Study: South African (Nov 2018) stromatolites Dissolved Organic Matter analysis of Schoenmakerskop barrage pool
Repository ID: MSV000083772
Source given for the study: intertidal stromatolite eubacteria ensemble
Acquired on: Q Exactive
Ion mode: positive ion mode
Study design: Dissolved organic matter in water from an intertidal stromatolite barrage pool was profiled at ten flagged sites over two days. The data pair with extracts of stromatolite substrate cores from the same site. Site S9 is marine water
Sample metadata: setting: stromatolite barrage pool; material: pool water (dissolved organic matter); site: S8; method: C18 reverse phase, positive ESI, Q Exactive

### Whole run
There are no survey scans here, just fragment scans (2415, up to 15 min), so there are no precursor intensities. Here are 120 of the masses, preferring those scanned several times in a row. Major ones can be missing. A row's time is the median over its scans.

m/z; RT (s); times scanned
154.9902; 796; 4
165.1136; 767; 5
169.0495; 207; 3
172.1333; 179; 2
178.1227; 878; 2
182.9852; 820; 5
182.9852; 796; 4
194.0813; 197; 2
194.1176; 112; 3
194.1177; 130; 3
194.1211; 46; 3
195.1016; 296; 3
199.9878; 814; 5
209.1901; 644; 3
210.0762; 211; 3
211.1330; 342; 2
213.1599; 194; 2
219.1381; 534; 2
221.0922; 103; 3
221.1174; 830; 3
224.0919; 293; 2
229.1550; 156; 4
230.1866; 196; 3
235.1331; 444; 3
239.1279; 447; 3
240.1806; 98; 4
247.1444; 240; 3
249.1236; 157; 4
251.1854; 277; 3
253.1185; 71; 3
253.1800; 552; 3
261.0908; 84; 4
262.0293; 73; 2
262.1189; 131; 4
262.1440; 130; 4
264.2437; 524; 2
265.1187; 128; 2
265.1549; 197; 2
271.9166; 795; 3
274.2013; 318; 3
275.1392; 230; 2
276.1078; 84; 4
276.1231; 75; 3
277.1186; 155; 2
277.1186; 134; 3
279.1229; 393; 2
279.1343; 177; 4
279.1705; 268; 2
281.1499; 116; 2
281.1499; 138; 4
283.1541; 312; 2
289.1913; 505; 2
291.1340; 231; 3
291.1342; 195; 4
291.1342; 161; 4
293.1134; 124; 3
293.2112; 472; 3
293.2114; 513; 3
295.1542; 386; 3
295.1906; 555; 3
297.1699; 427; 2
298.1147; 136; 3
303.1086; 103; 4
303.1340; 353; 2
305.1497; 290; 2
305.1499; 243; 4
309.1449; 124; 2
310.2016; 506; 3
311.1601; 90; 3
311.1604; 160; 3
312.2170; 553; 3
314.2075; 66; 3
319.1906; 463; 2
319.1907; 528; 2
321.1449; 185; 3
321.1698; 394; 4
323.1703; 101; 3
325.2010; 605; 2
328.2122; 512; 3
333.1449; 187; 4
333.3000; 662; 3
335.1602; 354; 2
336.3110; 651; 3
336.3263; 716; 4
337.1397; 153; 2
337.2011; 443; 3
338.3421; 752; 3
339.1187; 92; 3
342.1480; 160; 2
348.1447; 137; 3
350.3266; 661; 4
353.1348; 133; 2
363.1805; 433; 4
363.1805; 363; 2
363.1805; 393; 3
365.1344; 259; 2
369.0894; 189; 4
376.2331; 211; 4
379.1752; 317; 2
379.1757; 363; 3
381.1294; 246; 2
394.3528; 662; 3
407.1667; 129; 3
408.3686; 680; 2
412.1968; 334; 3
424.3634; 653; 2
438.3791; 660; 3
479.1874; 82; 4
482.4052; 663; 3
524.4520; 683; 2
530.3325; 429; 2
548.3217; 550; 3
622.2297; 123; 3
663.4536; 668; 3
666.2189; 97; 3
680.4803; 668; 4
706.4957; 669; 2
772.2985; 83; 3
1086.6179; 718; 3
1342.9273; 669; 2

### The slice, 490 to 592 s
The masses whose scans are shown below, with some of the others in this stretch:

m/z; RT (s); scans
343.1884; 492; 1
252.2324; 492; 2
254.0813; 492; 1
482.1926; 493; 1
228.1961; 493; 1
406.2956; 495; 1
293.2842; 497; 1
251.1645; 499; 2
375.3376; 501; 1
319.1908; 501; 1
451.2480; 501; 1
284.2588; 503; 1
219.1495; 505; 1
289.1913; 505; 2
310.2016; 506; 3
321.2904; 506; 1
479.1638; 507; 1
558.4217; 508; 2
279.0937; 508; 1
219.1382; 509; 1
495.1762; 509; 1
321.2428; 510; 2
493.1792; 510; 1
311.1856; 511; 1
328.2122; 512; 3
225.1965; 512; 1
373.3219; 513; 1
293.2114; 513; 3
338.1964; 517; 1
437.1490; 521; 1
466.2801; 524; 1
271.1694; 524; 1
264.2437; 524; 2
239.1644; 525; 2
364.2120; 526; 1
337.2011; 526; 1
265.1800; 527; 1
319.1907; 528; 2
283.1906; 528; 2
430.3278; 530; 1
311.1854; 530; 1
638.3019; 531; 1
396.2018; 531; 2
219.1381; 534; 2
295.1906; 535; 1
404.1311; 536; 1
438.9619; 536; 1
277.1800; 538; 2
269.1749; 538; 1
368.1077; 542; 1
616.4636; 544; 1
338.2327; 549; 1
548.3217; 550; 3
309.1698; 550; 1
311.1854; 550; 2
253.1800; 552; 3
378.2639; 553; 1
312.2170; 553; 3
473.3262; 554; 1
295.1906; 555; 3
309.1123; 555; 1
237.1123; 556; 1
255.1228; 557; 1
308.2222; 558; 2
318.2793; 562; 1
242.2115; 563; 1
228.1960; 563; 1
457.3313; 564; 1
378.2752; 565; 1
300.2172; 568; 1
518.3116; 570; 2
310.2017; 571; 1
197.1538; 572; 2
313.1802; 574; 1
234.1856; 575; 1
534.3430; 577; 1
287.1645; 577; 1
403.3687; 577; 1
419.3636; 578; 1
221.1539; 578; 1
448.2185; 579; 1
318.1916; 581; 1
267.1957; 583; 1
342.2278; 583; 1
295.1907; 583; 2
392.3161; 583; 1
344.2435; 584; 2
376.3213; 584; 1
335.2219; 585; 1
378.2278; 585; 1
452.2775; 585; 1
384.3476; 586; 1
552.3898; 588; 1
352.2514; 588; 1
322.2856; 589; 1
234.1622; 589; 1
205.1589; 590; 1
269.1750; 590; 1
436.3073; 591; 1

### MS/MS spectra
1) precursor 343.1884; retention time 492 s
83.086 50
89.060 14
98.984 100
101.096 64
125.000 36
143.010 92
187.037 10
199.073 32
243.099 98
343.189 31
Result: [M+H]+ of C14H31O7P; best candidate, uncertain: bis(2-butoxyethyl) 2-hydroxyethyl phosphate, CCCCOCCOP(=O)(OCCO)OCCOCCCC. Class: Organic phosphoric acids and derivatives.
Candidates for C14H31O7P [M+H]+, with the chance of each: bis(2-butoxyethyl) 2-hydroxyethyl phosphate, CCCCOCCOP(=O)(OCCO)OCCOCCCC: 0.62; CCCCOCCOCCOP(=O)(O)OCCOCCCC (in silico): 0.05; not listed: 0.33
Assigned peaks: m/z 83.086 C6H11+; m/z 89.060 C4H9O2+; m/z 98.984 H4O4P+; m/z 101.096 C6H13O+; m/z 125.000 C2H6O4P+; m/z 143.010 C2H8O5P+; m/z 187.037 C4H12O6P+; m/z 199.073 C6H16O5P+; m/z 243.099 C8H20O6P+; m/z 343.189 precursor

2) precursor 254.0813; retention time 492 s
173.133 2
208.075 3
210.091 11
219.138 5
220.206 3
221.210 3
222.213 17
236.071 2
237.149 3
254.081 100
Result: Tentative composition C15H12NO3+. This scan alone may not settle the call.

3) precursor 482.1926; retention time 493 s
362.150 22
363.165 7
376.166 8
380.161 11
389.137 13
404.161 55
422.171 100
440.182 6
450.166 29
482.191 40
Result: C25H28N3O7+; most likely C25H27N3O7 as [M+H]+. No structure assigned. Class: Tetrapyrroles and derivatives.
Assigned peaks: m/z 362.150 C21H20N3O3+; m/z 376.166 C22H22N3O3+; m/z 380.161 C21H22N3O4+; m/z 404.161 C23H22N3O4+; m/z 422.171 C23H24N3O5+; m/z 440.182 C23H26N3O6+; m/z 450.166 C24H24N3O6+; m/z 482.191 precursor

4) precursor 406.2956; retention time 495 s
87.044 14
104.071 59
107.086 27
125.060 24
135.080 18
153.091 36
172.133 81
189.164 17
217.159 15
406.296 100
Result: C24H40NO4+; most likely C24H39NO4 as [M+H]+. No structure assigned. Class: Prenol lipids.
Assigned peaks: m/z 87.044 C4H7O2+; m/z 104.071 C4H10NO2+; m/z 107.086 C8H11+; m/z 125.060 C7H9O2+; m/z 135.080 C9H11O+; m/z 153.091 C9H13O2+; m/z 172.133 C9H18NO2+; m/z 189.164 C14H21+; m/z 217.159 C15H21O+; m/z 406.296 precursor

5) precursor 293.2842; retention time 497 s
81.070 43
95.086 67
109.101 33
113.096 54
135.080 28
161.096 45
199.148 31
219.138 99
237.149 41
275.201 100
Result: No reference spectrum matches. No formula scored well. Small ions: 113.096 C7H13O+, 109.101 C8H13+, 95.086 C7H11+, 81.070 C6H9+.

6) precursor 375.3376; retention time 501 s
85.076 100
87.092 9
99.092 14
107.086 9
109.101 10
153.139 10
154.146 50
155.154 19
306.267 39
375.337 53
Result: Tentative composition C24H43N2O+.
Assigned peaks: m/z 85.076 C4H9N2+; m/z 87.092 C4H11N2+; m/z 99.092 C5H11N2+; m/z 107.086 C8H11+; m/z 109.101 C8H13+; m/z 153.139 C9H17N2+; m/z 155.154 C9H19N2+; m/z 306.267 C19H34N2O+•; m/z 375.337 precursor

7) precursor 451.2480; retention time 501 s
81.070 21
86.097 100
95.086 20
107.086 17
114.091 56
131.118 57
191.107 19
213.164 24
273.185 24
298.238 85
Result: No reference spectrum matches. No formula scored well. Small ions: 131.118 C6H15N2O+, 114.091 C6H12NO+, 107.086 C8H11+, 95.086 C7H11+, 86.097 C5H12N+, 81.070 C6H9+.

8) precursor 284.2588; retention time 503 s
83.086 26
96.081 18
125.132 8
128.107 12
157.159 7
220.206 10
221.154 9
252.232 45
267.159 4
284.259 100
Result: C17H34NO2+; most likely C17H33NO2 as [M+H]+. No structure assigned.
Assigned peaks: m/z 83.086 C6H11+; m/z 96.081 C6H10N+; m/z 125.132 C9H17+; m/z 128.107 C7H14NO+; m/z 157.159 C10H21O+; m/z 220.206 C15H26N+; m/z 252.232 C16H30NO+; m/z 284.259 precursor

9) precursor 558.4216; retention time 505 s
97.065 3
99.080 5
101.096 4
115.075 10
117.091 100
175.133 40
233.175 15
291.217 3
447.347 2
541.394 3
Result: [M+NH4]+ of C27H56O10; best candidate, uncertain: PPG (9), CC(O)COC(C)COC(C)COC(C)COC(C)COC(C)COC(C)COC(C)COC(C)CO. Class: Organooxygen compounds.
Candidates for C27H56O10 [M+NH4]+, with the chance of each: PPG (9), CC(O)COC(C)COC(C)COC(C)COC(C)COC(C)COC(C)COC(C)COC(C)CO: 0.66; not listed: 0.34
Assigned peaks: m/z 99.080 C6H11O+; m/z 101.096 C6H13O+; m/z 115.075 C6H11O2+; m/z 117.091 C6H13O2+; m/z 175.133 C9H19O3+; m/z 233.175 C12H25O4+

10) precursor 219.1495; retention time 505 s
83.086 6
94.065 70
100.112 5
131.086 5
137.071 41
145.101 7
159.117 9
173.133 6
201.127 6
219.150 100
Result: Likely 1-cyclohexyl-3-phenylurea, O=C(Nc1ccccc1)NC1CCCCC1 (C13H18N2O, [M+H]+). Class: Benzene and substituted derivatives.
Candidates for C13H18N2O [M+H]+, with the chance of each: 1-cyclohexyl-3-phenylurea, O=C(Nc1ccccc1)NC1CCCCC1: 0.77; not listed: 0.23
Assigned peaks: m/z 83.086 C6H11+; m/z 94.065 C6H8N+; m/z 100.112 C6H14N+; m/z 131.086 C10H11+; m/z 137.071 C7H9N2O+; m/z 145.101 C11H13+; m/z 159.117 C12H15+; m/z 219.150 precursor

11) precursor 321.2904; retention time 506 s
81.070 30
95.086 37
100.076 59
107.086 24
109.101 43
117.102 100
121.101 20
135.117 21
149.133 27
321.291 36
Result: Tentative composition C20H37N2O+. This spectrum alone may not be enough to confirm it.
Assigned peaks: m/z 81.070 C6H9+; m/z 95.086 C7H11+; m/z 100.076 C5H10NO+; m/z 107.086 C8H11+; m/z 109.101 C8H13+; m/z 117.102 C5H13N2O+; m/z 135.117 C10H15+; m/z 149.133 C11H17+; m/z 321.291 precursor

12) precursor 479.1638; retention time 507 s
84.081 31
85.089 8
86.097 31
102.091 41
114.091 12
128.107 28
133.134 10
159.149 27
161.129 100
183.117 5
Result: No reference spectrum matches. Ranked ion formulas (unconfirmed): C26H27N2O5S+, score 0.63. If right, neutral C26H26N2O5S, [M+H]+. If C26H27N2O5S+: assigned product ions: 183.117 C14H15+, 161.129 C7H17N2O2+, 133.134 C6H17N2O+, 128.107 C7H14NO+, 114.091 C6H12NO+, 102.091 C5H12NO+, 86.097 C5H12N+, 84.081 C5H10N+.

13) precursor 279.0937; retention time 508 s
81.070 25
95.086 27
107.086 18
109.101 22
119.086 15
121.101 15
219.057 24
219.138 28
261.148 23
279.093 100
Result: Tentative composition C18H16OP+. This scan alone may not settle the call.

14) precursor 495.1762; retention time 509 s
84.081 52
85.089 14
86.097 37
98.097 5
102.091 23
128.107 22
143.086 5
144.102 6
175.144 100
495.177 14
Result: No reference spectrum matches. Ranked ion formulas (unconfirmed): C26H27N2O8+, score 0.64. If C26H27N2O8+: assigned product ions: 144.102 C7H14NO2+, 143.086 C11H11+, 128.107 C7H14NO+, 102.091 C5H12NO+, 98.097 C6H12N+, 86.097 C5H12N+, 84.081 C5H10N+.

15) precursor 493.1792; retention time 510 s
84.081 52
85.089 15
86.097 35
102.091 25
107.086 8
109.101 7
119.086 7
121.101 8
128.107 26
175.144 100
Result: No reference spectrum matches. Ranked ion formulas (unconfirmed): C27H29N2O5S+, score 0.64. If right, neutral C27H28N2O5S, [M+H]+. If C27H29N2O5S+: fragments: 175.144 C8H19N2O2+, 128.107 C7H14NO+, 119.086 C9H11+, 109.101 C8H13+, 107.086 C8H11+, 102.091 C5H12NO+, 86.097 C5H12N+, 84.081 C5H10N+.

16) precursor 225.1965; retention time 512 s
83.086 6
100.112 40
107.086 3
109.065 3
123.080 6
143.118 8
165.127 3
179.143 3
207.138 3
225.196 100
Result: [M+H]+ of C13H24N2O; best candidate, uncertain: Dicyclohexylurea, O=C(NC1CCCCC1)NC1CCCCC1.
Candidates for C13H24N2O [M+H]+, with the chance of each: Dicyclohexylurea, O=C(NC1CCCCC1)NC1CCCCC1: 0.70; not listed: 0.30
Assigned peaks: m/z 83.086 C6H11+; m/z 100.112 C6H14N+; m/z 107.086 C8H11+; m/z 109.065 C7H9O+; m/z 123.080 C8H11O+; m/z 143.118 C7H15N2O+; m/z 165.127 C11H17O+; m/z 179.143 C12H19O+; m/z 225.196 precursor

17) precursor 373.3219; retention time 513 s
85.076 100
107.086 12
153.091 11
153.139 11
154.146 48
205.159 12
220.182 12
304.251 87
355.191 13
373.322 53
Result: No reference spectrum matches. Ranked ion formulas (unconfirmed): C24H41N2O+, score 0.49. Small ions: 153.139 C9H17N2+, 153.091 C9H13O2+, 107.086 C8H11+, 85.076 C4H9N2+.

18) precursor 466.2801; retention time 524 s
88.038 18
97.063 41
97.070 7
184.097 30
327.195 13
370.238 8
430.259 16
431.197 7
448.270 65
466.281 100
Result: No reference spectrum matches. No formula scored well. Neutral losses: H2O to 448.270, 2 H2O to 430.259.

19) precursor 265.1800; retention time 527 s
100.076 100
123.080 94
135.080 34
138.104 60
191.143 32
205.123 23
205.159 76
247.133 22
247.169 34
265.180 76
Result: The ion is C16H25O3+.
Assigned peaks: m/z 123.080 C8H11O+; m/z 135.080 C9H11O+; m/z 191.143 C13H19O+; m/z 205.123 C13H17O2+; m/z 205.159 C14H21O+; m/z 247.169 C16H23O2+; m/z 265.180 precursor

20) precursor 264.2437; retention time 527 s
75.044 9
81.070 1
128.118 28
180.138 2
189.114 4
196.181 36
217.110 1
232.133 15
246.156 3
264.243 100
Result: C16H30N3+; most likely C16H29N3 as [M+H]+. No structure assigned. This scan alone may not settle the call.
Candidates for C16H29N3 [M+H]+, with the chance of each: 1,2,3-tris(3-methylbut-2-enyl)guanidine, CC(C)=CCN=C(NCC=C(C)C)NCC=C(C)C: 0.13; CC(C)=CCNC(=N)N(CC=C(C)C)CC=C(C)C (in silico): 0.04; not listed: 0.83
Assigned peaks: m/z 128.118 C6H14N3+; m/z 196.181 C11H22N3+; m/z 264.243 precursor

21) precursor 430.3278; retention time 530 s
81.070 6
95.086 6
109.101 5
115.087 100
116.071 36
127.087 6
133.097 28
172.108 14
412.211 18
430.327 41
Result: C22H44N3O5+; most likely C22H43N3O5 as [M+H]+. No structure assigned.
Candidates for C22H43N3O5 [M+H]+, with the chance of each: CCCCCCCCCCCCC(O)CC(=O)NCC(=O)NC(CCCN)C(=O)O (in silico): 0.12; not listed: 0.88
Assigned peaks: m/z 81.070 C6H9+; m/z 95.086 C7H11+; m/z 109.101 C8H13+; m/z 115.087 C5H11N2O+; m/z 116.071 C5H10NO2+; m/z 127.087 C6H11N2O+; m/z 172.108 C7H14N3O2+; m/z 430.327 precursor

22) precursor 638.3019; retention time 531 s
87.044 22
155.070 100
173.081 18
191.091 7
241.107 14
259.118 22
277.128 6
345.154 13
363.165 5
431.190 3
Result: Likely CC(O)CC(=O)OC(C)CC(=O)OC(C)CC(=O)OC(C)CC(=O)OC(C)CC(=O)OC(C)CC(=O)OC(C)CC(=O)O (C28H44O15, [M+NH4]+). Class: Carboxylic acids and derivatives.
Candidates for C28H44O15 [M+NH4]+, with the chance of each: CC(O)CC(=O)OC(C)CC(=O)OC(C)CC(=O)OC(C)CC(=O)OC(C)CC(=O)OC(C)CC(=O)OC(C)CC(=O)O: 0.75; not listed: 0.25
Assigned peaks: m/z 87.044 C4H7O2+; m/z 155.070 C8H11O3+; m/z 173.081 C8H13O4+; m/z 191.091 C8H15O5+; m/z 241.107 C12H17O5+; m/z 259.118 C12H19O6+; m/z 277.128 C12H21O7+; m/z 345.154 C16H25O8+; m/z 363.165 C16H27O9+

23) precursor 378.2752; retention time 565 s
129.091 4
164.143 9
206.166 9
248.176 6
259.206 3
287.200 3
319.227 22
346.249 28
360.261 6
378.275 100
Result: C21H36N3O3+; most likely C21H35N3O3 as [M+H]+. No structure assigned.
Assigned peaks: m/z 129.091 C7H13O2+; m/z 164.143 C11H18N+; m/z 248.176 C14H22N3O+; m/z 259.206 C18H27O+; m/z 287.200 C19H27O2+; m/z 319.227 C20H31O3+; m/z 346.249 C20H32N3O2+; m/z 378.275 precursor

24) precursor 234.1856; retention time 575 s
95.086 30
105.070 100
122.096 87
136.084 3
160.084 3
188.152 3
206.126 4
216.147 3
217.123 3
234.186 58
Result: C15H24NO+; most likely C15H23NO as [M+H]+. No structure assigned. Class: Fatty Acyls.
Assigned peaks: m/z 95.086 C7H11+; m/z 105.070 C8H9+; m/z 122.096 C8H12N+; m/z 234.186 precursor

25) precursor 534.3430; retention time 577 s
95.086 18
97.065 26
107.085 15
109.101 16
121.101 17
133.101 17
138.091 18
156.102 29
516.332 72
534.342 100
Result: The ion is C30H48NO7+.
Assigned peaks: m/z 95.086 C7H11+; m/z 97.065 C6H9O+; m/z 107.085 C8H11+; m/z 109.101 C8H13+; m/z 138.091 C8H12NO+; m/z 156.102 C8H14NO2+; m/z 516.332 C30H46NO6+; m/z 534.342 precursor

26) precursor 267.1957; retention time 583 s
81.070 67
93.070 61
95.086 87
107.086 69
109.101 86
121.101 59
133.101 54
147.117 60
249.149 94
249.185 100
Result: The ion is C16H27O3+.
Assigned peaks: m/z 81.070 C6H9+; m/z 93.070 C7H9+; m/z 95.086 C7H11+; m/z 107.086 C8H11+; m/z 109.101 C8H13+; m/z 147.117 C11H15+; m/z 249.185 C16H25O2+

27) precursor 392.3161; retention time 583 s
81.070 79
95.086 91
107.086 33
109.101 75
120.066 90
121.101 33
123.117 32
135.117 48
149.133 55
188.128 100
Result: C24H42NO3+; most likely C24H41NO3 as [M+H]+. No structure assigned.
Assigned peaks: m/z 81.070 C6H9+; m/z 95.086 C7H11+; m/z 107.086 C8H11+; m/z 109.101 C8H13+; m/z 120.066 C4H10NO3+; m/z 123.117 C9H15+; m/z 135.117 C10H15+; m/z 149.133 C11H17+; m/z 188.128 C9H18NO3+

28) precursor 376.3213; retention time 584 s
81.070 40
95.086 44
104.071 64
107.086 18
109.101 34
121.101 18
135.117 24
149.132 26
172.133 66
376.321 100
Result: C24H42NO2+; most likely C24H41NO2 as [M+H]+. No structure assigned.
Assigned peaks: m/z 81.070 C6H9+; m/z 95.086 C7H11+; m/z 104.071 C4H10NO2+; m/z 107.086 C8H11+; m/z 109.101 C8H13+; m/z 135.117 C10H15+; m/z 149.132 C11H17+; m/z 172.133 C9H18NO2+; m/z 376.321 precursor

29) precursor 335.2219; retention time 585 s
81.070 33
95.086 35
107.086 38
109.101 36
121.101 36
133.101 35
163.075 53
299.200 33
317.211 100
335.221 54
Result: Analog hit: FA 18:2;O3 | [M+H-2H2O]+ | delta +42.0106 | +C2H2O. (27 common, 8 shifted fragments) That gives C20H31O4+. Suggests an acetyl group added. Treat the relationship as a lead only.
Assigned peaks: m/z 81.070 C6H9+; m/z 95.086 C7H11+; m/z 107.086 C8H11+; m/z 109.101 C8H13+; m/z 163.075 C10H11O2+; m/z 299.200 C20H27O2+; m/z 317.211 C20H29O3+; m/z 335.221 precursor

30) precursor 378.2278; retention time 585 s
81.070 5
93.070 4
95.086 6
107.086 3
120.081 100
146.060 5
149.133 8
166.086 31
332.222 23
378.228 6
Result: C21H32NO5+; most likely C21H31NO5 as [M+H]+. No structure assigned. Class: Carboxylic acids and derivatives.
Assigned peaks: m/z 81.070 C6H9+; m/z 95.086 C7H11+; m/z 120.081 C8H10N+; m/z 146.060 C9H8NO+; m/z 149.133 C11H17+; m/z 166.086 C9H12NO2+; m/z 332.222 C20H30NO3+; m/z 378.228 precursor

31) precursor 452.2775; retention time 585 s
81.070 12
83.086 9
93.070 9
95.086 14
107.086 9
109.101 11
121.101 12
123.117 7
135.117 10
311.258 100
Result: Level 3: LPE 16:1 | C21H42NO7P | [M+H]+. The chain is known only by its carbons and double bonds.
Assigned peaks: m/z 81.070 C6H9+; m/z 83.086 C6H11+; m/z 93.070 C7H9+; m/z 95.086 C7H11+; m/z 107.086 C8H11+; m/z 109.101 C8H13+; m/z 123.117 C9H15+; m/z 135.117 C10H15+; m/z 311.258 C19H35O3+

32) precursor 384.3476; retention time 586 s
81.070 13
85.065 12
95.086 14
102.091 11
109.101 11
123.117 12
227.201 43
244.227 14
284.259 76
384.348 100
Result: C23H46NO3+; most likely C23H45NO3 as [M+H]+. No structure assigned.
Candidates for C23H45NO3 [M+H]+, with the chance of each: CCCCCCCCCCCC(=O)OCCN1C(C)(C)CC(O)CC1(C)C (in silico): 0.19; not listed: 0.81
Assigned peaks: m/z 81.070 C6H9+; m/z 85.065 C5H9O+; m/z 95.086 C7H11+; m/z 102.091 C5H12NO+; m/z 109.101 C8H13+; m/z 123.117 C9H15+; m/z 227.201 C14H27O2+; m/z 244.227 C14H30NO2+; m/z 284.259 C17H34NO2+; m/z 384.348 precursor

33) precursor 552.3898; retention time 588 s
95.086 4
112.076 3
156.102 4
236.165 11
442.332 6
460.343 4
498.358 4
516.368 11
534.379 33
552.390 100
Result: The ion is C31H54NO7+.
Assigned peaks: m/z 95.086 C7H11+; m/z 112.076 C6H10NO+; m/z 156.102 C8H14NO2+; m/z 236.165 C14H22NO2+; m/z 442.332 C28H44NO3+; m/z 460.343 C28H46NO4+; m/z 498.358 C31H48NO4+; m/z 516.368 C31H50NO5+; m/z 534.379 C31H52NO6+; m/z 552.390 precursor

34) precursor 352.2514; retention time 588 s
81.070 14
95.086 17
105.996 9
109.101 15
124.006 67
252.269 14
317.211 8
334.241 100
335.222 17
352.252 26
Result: C17H38NO4S+; most likely C17H37NO4S as [M+H]+. No structure assigned.
Assigned peaks: m/z 81.070 C6H9+; m/z 95.086 C7H11+; m/z 105.996 C2H4NO2S+; m/z 109.101 C8H13+; m/z 124.006 C2H6NO3S+; m/z 252.269 C17H34N+; m/z 334.241 C17H36NO3S+; m/z 352.252 precursor

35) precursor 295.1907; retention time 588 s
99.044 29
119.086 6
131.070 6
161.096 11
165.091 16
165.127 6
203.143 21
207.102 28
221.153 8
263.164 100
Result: C17H27O4+; most likely C17H26O4 as [M+H]+. No structure assigned.
Assigned peaks: m/z 99.044 C5H7O2+; m/z 119.086 C9H11+; m/z 131.070 C6H11O3+; m/z 161.096 C11H13O+; m/z 165.091 C10H13O2+; m/z 165.127 C11H17O+; m/z 203.143 C14H19O+; m/z 207.102 C12H15O3+; m/z 221.153 C14H21O2+; m/z 263.164 C16H23O3+

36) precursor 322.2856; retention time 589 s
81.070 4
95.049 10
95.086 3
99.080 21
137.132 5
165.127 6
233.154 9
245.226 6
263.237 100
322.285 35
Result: The ion is C19H36N3O+.
Assigned peaks: m/z 95.049 C6H7O+; m/z 99.080 C6H11O+; m/z 137.132 C10H17+; m/z 165.127 C11H17O+; m/z 245.226 C18H29+; m/z 263.237 C18H31O+; m/z 322.285 precursor

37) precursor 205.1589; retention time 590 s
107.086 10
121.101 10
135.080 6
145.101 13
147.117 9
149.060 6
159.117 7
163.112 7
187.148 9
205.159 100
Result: The ion is C14H21O+.
Assigned peaks: m/z 107.086 C8H11+; m/z 135.080 C9H11O+; m/z 145.101 C11H13+; m/z 147.117 C11H15+; m/z 159.117 C12H15+; m/z 163.112 C11H15O+; m/z 187.148 C14H19+; m/z 205.159 precursor

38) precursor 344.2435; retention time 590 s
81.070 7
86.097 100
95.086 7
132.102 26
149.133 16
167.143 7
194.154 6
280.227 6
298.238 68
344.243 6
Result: Level 3: related to the [M+H]+ ion of 3-hydroxydecanoyl leucine, CCCCCCCC(O)CC(=O)NC(CC(C)C)C(=O)O, with +C2H2O (+42.0106 Da). (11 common, 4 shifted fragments) So [M+H]+ of C18H33NO5. The scaffold is a hypothesis.
Assigned peaks: m/z 81.070 C6H9+; m/z 86.097 C5H12N+; m/z 95.086 C7H11+; m/z 132.102 C6H14NO2+; m/z 280.227 C17H30NO2+; m/z 298.238 C17H32NO3+; m/z 344.243 precursor

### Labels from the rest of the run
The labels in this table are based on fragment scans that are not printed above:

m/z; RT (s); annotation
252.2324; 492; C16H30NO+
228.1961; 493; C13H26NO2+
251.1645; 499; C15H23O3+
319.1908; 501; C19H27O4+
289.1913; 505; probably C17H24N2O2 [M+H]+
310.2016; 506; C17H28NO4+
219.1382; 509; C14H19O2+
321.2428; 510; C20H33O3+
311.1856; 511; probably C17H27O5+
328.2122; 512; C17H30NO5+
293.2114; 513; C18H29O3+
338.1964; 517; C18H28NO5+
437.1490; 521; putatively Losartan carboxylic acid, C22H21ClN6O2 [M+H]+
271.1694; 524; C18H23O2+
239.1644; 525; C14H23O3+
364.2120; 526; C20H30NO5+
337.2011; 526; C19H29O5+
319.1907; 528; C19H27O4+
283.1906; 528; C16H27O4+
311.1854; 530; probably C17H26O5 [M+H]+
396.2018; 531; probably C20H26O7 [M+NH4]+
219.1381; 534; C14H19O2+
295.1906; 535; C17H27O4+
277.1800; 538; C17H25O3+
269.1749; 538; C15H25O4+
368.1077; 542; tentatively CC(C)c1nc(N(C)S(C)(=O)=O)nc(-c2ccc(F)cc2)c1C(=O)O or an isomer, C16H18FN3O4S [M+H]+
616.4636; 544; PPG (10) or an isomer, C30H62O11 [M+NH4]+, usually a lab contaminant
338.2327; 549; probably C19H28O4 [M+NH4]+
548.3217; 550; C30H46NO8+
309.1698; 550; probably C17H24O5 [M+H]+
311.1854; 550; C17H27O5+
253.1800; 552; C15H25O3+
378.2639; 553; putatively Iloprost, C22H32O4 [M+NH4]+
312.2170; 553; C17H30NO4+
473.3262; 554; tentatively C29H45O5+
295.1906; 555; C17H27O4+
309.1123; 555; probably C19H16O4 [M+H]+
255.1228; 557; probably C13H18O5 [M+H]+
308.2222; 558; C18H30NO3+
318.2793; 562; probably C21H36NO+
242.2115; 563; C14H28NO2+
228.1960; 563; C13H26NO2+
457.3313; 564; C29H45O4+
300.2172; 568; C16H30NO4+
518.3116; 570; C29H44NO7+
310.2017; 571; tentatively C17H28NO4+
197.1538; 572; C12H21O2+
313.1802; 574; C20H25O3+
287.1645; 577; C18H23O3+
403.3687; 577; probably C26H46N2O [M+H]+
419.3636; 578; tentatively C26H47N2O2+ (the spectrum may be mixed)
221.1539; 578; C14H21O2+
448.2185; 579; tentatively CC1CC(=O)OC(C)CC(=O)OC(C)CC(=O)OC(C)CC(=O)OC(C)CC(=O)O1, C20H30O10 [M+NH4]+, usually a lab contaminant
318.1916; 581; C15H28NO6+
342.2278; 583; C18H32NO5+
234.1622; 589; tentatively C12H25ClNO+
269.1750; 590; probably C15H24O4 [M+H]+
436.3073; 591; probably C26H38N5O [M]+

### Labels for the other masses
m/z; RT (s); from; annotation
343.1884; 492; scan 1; tentatively bis(2-butoxyethyl) 2-hydroxyethyl phosphate, C14H31O7P [M+H]+, usually a lab contaminant
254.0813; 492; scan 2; tentatively C15H12NO3+
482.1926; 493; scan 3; probably C25H27N3O7 [M+H]+
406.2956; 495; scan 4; probably C24H39NO4 [M+H]+
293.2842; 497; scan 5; unassigned
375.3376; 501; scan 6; tentatively C24H43N2O+
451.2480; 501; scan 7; unassigned
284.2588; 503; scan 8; probably C17H33NO2 [M+H]+
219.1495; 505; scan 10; likely 1-cyclohexyl-3-phenylurea, C13H18N2O [M+H]+
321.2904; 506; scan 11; tentatively C20H37N2O+
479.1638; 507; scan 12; unassigned
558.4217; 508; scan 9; tentatively PPG (9), C27H56O10 [M+NH4]+, usually a lab contaminant
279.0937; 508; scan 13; tentatively C18H16OP+
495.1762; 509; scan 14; unassigned
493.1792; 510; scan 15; unassigned
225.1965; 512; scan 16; tentatively Dicyclohexylurea, C13H24N2O [M+H]+, usually a lab contaminant
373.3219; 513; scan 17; unassigned
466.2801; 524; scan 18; unassigned
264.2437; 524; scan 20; probably C16H29N3 [M+H]+
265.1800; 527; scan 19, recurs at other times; C16H25O3+ (perhaps background, or a peak's tail)
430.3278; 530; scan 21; probably C22H43N3O5 [M+H]+
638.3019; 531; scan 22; likely CC(O)CC(=O)OC(C)CC(=O)OC(C)CC(=O)OC(C)CC(=O)OC(C)CC(=O)OC(C)CC(=O)OC(C)CC(=O)O, C28H44O15 [M+NH4]+, usually a lab contaminant
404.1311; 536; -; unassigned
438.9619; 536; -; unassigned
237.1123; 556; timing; probably [M+H-H2O]+ of the molecule that gives 255.1228 (C13H18O5)
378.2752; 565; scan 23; probably C21H35N3O3 [M+H]+
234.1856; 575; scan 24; probably C15H23NO [M+H]+
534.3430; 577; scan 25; C30H48NO7+
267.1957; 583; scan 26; C16H27O3+
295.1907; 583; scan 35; probably C17H26O4 [M+H]+
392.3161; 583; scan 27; probably C24H41NO3 [M+H]+
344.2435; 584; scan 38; probably C18H33NO5 [M+H]+
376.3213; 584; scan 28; probably C24H41NO2 [M+H]+
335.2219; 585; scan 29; C20H31O4+
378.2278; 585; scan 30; probably C21H31NO5 [M+H]+
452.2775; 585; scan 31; LPE 16:1, C21H42NO7P [M+H]+
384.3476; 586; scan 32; probably C23H45NO3 [M+H]+
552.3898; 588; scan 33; C31H54NO7+
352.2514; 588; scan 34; probably C17H37NO4S [M+H]+
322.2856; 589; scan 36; C19H36N3O+
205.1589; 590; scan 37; C14H21O+

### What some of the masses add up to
- At 557 s, 2 masses probably come from one molecule, C13H18O5: 255.1228 [M+H]+ and 237.1123 [M+H-H2O]+.